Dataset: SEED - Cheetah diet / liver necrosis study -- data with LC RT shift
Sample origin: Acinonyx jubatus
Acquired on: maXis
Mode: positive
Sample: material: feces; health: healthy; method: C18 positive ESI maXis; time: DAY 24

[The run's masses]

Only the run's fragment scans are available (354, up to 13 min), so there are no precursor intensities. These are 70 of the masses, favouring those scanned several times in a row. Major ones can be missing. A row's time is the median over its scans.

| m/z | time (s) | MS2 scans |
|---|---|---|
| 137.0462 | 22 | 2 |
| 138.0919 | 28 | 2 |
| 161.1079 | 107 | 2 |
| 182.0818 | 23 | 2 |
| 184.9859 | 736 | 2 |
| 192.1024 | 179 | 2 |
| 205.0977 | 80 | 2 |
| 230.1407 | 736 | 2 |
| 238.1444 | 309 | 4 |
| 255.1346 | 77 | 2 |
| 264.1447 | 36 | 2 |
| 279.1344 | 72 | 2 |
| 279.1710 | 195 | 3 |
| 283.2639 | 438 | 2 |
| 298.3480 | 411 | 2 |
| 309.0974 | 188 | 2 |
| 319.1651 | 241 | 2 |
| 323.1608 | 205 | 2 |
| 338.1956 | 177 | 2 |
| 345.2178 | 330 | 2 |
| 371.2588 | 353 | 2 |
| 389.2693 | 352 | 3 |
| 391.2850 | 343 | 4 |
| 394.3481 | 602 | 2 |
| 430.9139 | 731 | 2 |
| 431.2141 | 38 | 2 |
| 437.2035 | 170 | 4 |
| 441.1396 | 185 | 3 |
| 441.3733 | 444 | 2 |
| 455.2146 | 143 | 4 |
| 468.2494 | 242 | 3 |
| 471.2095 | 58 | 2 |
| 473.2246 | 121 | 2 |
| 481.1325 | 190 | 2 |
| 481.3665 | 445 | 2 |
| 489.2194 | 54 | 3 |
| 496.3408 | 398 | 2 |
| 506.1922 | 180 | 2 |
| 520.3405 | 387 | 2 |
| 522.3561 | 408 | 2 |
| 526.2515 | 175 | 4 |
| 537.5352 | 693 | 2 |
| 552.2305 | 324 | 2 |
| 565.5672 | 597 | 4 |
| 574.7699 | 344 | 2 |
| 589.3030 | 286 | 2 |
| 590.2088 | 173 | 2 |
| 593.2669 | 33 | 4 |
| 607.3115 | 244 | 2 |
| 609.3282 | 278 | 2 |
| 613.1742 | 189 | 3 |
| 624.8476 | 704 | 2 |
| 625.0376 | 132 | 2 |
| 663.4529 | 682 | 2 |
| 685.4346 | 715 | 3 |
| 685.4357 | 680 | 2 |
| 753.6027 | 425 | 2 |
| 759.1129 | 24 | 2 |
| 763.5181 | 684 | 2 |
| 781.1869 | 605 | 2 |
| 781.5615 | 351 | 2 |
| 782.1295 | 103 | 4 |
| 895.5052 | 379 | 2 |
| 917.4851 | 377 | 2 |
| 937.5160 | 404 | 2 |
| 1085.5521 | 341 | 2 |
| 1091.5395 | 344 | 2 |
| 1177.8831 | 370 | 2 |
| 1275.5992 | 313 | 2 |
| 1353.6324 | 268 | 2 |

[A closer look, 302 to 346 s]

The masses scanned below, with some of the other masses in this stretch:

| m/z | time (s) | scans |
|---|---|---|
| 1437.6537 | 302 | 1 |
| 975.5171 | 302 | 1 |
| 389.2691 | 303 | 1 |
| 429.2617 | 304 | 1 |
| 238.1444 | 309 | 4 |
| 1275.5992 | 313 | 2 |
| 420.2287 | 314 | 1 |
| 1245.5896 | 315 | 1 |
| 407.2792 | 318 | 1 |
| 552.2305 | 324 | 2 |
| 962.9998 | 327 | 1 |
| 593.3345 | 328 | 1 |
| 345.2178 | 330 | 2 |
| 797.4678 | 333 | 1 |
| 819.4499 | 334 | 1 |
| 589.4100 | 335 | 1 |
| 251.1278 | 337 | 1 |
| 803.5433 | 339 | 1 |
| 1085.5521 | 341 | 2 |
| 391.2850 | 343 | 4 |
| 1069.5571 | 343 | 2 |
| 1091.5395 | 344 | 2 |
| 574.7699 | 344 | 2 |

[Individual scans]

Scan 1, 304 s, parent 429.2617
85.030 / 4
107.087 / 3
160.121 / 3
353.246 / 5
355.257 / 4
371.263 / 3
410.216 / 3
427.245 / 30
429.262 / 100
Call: Composition C24H38NaO5+; not identified further.

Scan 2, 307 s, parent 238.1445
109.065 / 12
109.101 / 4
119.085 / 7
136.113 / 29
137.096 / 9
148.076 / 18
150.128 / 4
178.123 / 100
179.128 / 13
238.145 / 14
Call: C13H20NO3+; most likely C13H19NO3 as [M+H]+. No structure assigned.
Peaks: m/z 238.145 C13H20NO3+ (precursor); m/z 178.123 C11H16NO+; m/z 150.128 C10H16N+; m/z 148.076 C9H10NO+; m/z 137.096 C9H13O+; m/z 136.113 C9H14N+; m/z 119.085 C9H11+; m/z 109.101 C8H13+; m/z 109.065 C7H9O+

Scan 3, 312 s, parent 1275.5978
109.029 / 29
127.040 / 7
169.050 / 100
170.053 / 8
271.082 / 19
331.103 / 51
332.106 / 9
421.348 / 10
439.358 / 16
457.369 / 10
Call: Likely Soyasaponin Af, CC(=O)OCC1OC(OC2C(O)COC(OC3C(O)C(C)(C)CC4C5=CCC6C7(C)CCC(OC8OC(C(=O)O)C(O)C(O)C8OC8OC(CO)C(O)C(O)C8O)C(C)(CO)C7CCC6(C)C5(C)CCC43C)C2O)C(OC(C)=O)C(OC(C)=O)C1OC(C)=O or a close isomer (C61H94O28, [M+H]+). Likely class: Organooxygen compounds.
Peaks: m/z 457.369 C30H49O3+; m/z 439.358 C30H47O2+; m/z 421.348 C30H45O+; m/z 331.103 C14H19O9+; m/z 271.082 C12H15O7+; m/z 169.050 C8H9O4+; m/z 127.040 C6H7O3+; m/z 109.029 C6H5O2+

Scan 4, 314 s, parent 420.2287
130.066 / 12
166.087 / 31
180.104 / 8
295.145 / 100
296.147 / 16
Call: Best ion formula, uncertain: C25H30N3O3+.
Peaks: m/z 295.145 C18H19N2O2+; m/z 166.087 C9H12NO2+; m/z 130.066 C9H8N+

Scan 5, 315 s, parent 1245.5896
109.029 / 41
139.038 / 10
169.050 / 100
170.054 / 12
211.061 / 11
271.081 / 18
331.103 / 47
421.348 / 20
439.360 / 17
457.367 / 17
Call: Tentatively Soyasaponin Ah, CC(=O)OCC1OC(OC2C(O)COC(OC3C(O)C(C)(C)CC4C5=CCC6C7(C)CCC(OC8OC(C(=O)O)C(O)C(O)C8OC8OCC(O)C(O)C8O)C(C)(CO)C7CCC6(C)C5(C)CCC43C)C2O)C(OC(C)=O)C(OC(C)=O)C1OC(C)=O or a related isomer (C60H92O27, [M+H]+). Likely class: Prenol lipids.
Peaks: m/z 439.360 C30H47O2+; m/z 421.348 C30H45O+; m/z 331.103 C14H19O9+; m/z 271.081 C12H15O7+; m/z 211.061 C10H11O5+; m/z 169.050 C8H9O4+; m/z 109.029 C6H5O2+

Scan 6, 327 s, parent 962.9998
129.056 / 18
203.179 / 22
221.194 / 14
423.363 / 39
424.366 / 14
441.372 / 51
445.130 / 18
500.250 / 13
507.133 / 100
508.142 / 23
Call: No annotation.

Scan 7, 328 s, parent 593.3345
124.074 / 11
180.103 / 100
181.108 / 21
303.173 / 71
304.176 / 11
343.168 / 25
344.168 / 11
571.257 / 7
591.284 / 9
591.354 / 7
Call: [M+H]+ of C33H44N4O6; best candidate, uncertain: Urobilinogen, CCC1=C(C)C(Cc2[nH]c(Cc3[nH]c(CC4NC(=O)C(C)=C4CC)c(C)c3CCC(=O)O)c(CCC(=O)O)c2C)NC1=O.
Chance of each structure for C33H44N4O6 [M+H]+: 0.63 Urobilinogen, CCC1=C(C)C(Cc2[nH]c(Cc3[nH]c(CC4NC(=O)C(C)=C4CC)c(C)c3CCC(=O)O)c(CCC(=O)O)c2C)NC1=O; 0.06 CCC1=C(C)C(Cc2[nH]c(Cc3[nH]c(CC4NC(=O)C(CC)=C4C)c(C)c3CCC(=O)O)c(CCC(=O)O)c2C)NC1=O; 0.31 not listed
Peaks: m/z 343.168 C22H21N3O+•; m/z 303.173 C20H21N3+•; m/z 180.103 C10H14NO2+; m/z 124.074 C5H8N4+•

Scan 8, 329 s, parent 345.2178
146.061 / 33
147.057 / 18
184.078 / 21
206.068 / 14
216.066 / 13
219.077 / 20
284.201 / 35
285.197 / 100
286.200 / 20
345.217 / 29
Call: C20H29N2O3+; most likely C20H28N2O3 as [M+H]+. No structure assigned.
Peaks: m/z 345.217 C20H29N2O3+ (precursor); m/z 285.197 C18H25N2O+; m/z 284.201 C19H26NO+; m/z 219.077 C11H11N2O3+; m/z 216.066 C12H10NO3+; m/z 206.068 C10H10N2O3+•; m/z 146.061 C9H8NO+

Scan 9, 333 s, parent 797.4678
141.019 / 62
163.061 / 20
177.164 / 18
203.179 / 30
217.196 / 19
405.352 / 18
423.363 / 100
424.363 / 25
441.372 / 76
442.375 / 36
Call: Tentatively Soyasaponin III, CC1(C)CC(O)C2(C)CCC3(C)C(=CCC4C5(C)CCC(OC6OC(C(=O)O)C(O)C(O)C6OC6OC(CO)C(O)C(O)C6O)C(C)(CO)C5CCC43C)C2C1 or a related isomer (C42H68O14, [M+H]+). Likely class: Prenol lipids.
Peaks: m/z 423.363 C30H47O+; m/z 405.352 C30H45+; m/z 217.196 C16H25+; m/z 177.164 C13H21+; m/z 163.061 C6H11O5+; m/z 141.019 C6H5O4+

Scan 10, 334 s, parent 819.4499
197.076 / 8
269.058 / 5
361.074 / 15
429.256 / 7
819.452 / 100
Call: Comes out with scan 9, and the two masses fit one molecule, C42H68O14, as [M+H]+ there and [M+Na]+ here. So this ion is probably C42H68NaO14+.
Chance of each structure for C42H68O14 [M+Na]+: 0.40 Soyasaponin III, CC1(C)CC(O)C2(C)CCC3(C)C(=CCC4C5(C)CCC(OC6OC(C(=O)O)C(O)C(O)C6OC6OC(CO)C(O)C(O)C6O)C(C)(CO)C5CCC43C)C2C1; 0.08 CC1(C)CC2C3=CCC4C5(C)CCC(OC6OC(C(=O)O)C(O)C(O)C6OC6OC(CO)C(O)C(O)C6O)C(C)(CO)C5CCC4(C)C3(C)CCC2(C)CC1O; 0.52 not listed
Peaks: m/z 819.452 C42H68NaO14+ (precursor); m/z 361.074 C12H18NaO11+

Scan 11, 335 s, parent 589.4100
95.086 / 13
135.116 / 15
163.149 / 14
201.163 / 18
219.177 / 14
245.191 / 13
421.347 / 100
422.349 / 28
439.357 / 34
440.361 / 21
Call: Small ions: 163.149 C12H19+, 95.086 C7H11+.

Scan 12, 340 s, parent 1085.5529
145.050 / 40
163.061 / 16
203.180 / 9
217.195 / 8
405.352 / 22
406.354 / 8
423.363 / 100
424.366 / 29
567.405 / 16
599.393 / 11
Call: Tentatively CC1=C(O)C(=O)CC(OC2CC(C)(C)CC3C4=CCC5C6(C)CCC(OC7OC(C(=O)O)C(O)C(O)C7OC7OC(CO)C(O)C(O)C7OC7OC(CO)C(O)C(O)C7O)C(C)(CO)C6CCC5(C)C4(C)CCC23C)O1 or a related isomer (C54H84O22, [M+H]+). Likely class: Prenol lipids.
Peaks: m/z 423.363 C30H47O+; m/z 405.352 C30H45+; m/z 217.195 C16H25+; m/z 203.180 C15H23+; m/z 163.061 C6H11O5+; m/z 145.050 C6H9O4+

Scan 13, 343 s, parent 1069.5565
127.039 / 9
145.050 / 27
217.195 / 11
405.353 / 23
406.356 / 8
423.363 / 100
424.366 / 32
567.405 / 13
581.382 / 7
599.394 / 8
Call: Likely Soyasaponin bg, CC1=C(O)C(=O)CC(OC2CC(C)(C)CC3C4=CCC5C6(C)CCC(OC7OC(C(=O)O)C(O)C(O)C7OC7OC(CO)C(O)C(O)C7OC7OC(C)C(O)C(O)C7O)C(C)(CO)C6CCC5(C)C4(C)CCC23C)O1 or a close isomer (C54H84O21, [M+H]+).
Peaks: m/z 423.363 C30H47O+; m/z 405.353 C30H45+; m/z 217.195 C16H25+; m/z 145.050 C6H9O4+; m/z 127.039 C6H7O3+

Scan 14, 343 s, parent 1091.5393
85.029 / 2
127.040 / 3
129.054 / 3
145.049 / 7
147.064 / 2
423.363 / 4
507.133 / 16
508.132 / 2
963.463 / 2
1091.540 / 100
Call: Elutes with scan 13, and together they fit one molecule, C54H84O21, as [M+H]+ there and [M+Na]+ here. Tentatively Soyasaponin bg, CC1=C(O)C(=O)CC(OC2CC(C)(C)CC3C4=CCC5C6(C)CCC(OC7OC(C(=O)O)C(O)C(O)C7OC7OC(CO)C(O)C(O)C7OC7OC(C)C(O)C(O)C7O)C(C)(CO)C6CCC5(C)C4(C)CCC23C)O1 or a related isomer (C54H84O21, [M+Na]+). Likely class: Prenol lipids.
Peaks: m/z 1091.540 C54H84NaO21+ (precursor); m/z 963.463 C49H71O19+; m/z 508.132 C34H20O5+•; m/z 507.133 C18H28NaO15+; m/z 423.363 C30H47O+; m/z 145.049 C6H9O4+; m/z 129.054 C6H9O3+; m/z 127.040 C6H7O3+; m/z 85.029 C4H5O2+

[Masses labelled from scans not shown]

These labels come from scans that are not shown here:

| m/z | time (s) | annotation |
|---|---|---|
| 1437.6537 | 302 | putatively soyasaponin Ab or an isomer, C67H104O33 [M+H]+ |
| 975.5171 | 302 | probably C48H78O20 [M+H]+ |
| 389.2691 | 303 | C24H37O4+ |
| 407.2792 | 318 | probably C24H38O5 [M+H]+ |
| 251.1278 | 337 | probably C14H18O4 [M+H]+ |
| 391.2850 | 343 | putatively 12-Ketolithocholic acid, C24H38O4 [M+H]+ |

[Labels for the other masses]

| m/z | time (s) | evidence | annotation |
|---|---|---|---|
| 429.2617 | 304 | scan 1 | probably C24H38NaO5+ |
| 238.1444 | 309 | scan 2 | probably C13H19NO3 [M+H]+ |
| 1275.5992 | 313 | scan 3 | likely Soyasaponin Af or an isomer, C61H94O28 [M+H]+ |
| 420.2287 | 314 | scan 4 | tentatively C25H30N3O3+ |
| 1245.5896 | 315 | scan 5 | tentatively Soyasaponin Ah or an isomer, C60H92O27 [M+H]+ |
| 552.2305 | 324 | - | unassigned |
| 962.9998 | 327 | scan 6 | unassigned |
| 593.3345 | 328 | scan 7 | tentatively Urobilinogen, C33H44N4O6 [M+H]+ |
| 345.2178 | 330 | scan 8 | probably C20H28N2O3 [M+H]+ |
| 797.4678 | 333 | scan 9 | tentatively Soyasaponin III or an isomer, C42H68O14 [M+H]+ |
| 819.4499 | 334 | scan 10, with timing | probably [M+Na]+ of the molecule that gives 797.4678 (tentatively Soyasaponin III or an isomer) |
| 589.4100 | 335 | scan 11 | unassigned |
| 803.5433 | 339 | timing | probably [2M+Na]+ of the molecule that gives 391.2850 (putatively 12-Ketolithocholic acid) |
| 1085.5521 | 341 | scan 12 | tentatively CC1=C(O)C(=O)CC(OC2CC(C)(C)CC3C4=CCC5C6(C)CCC(OC7OC(C(=O)O)C(O)C(O)C7OC7OC(CO)C(O)C(O)C7OC7OC(CO)C(O)C(O)C7O)C(C)(CO)C6CCC5(C)C4(C)CCC23C)O1 or an isomer, C54H84O22 [M+H]+ |
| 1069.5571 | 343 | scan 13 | likely Soyasaponin bg or an isomer, C54H84O21 [M+H]+ |
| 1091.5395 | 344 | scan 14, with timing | probably [M+Na]+ of the molecule that gives 1069.5571 (likely Soyasaponin bg or an isomer) |
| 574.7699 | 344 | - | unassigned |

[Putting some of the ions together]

- At 333 s, 2 masses probably come from one molecule, tentatively Soyasaponin III or an isomer (C42H68O14): 797.4678 [M+H]+ and 819.4499 [M+Na]+.
- At 343 s, 2 masses probably come from one molecule, putatively 12-Ketolithocholic acid (C24H38O4): 391.2850 [M+H]+ and 803.5433 [2M+Na]+.
- At 343 s, 2 masses probably come from one molecule, likely Soyasaponin bg or an isomer (C54H84O21): 1069.5571 [M+H]+ and 1091.5395 [M+Na]+.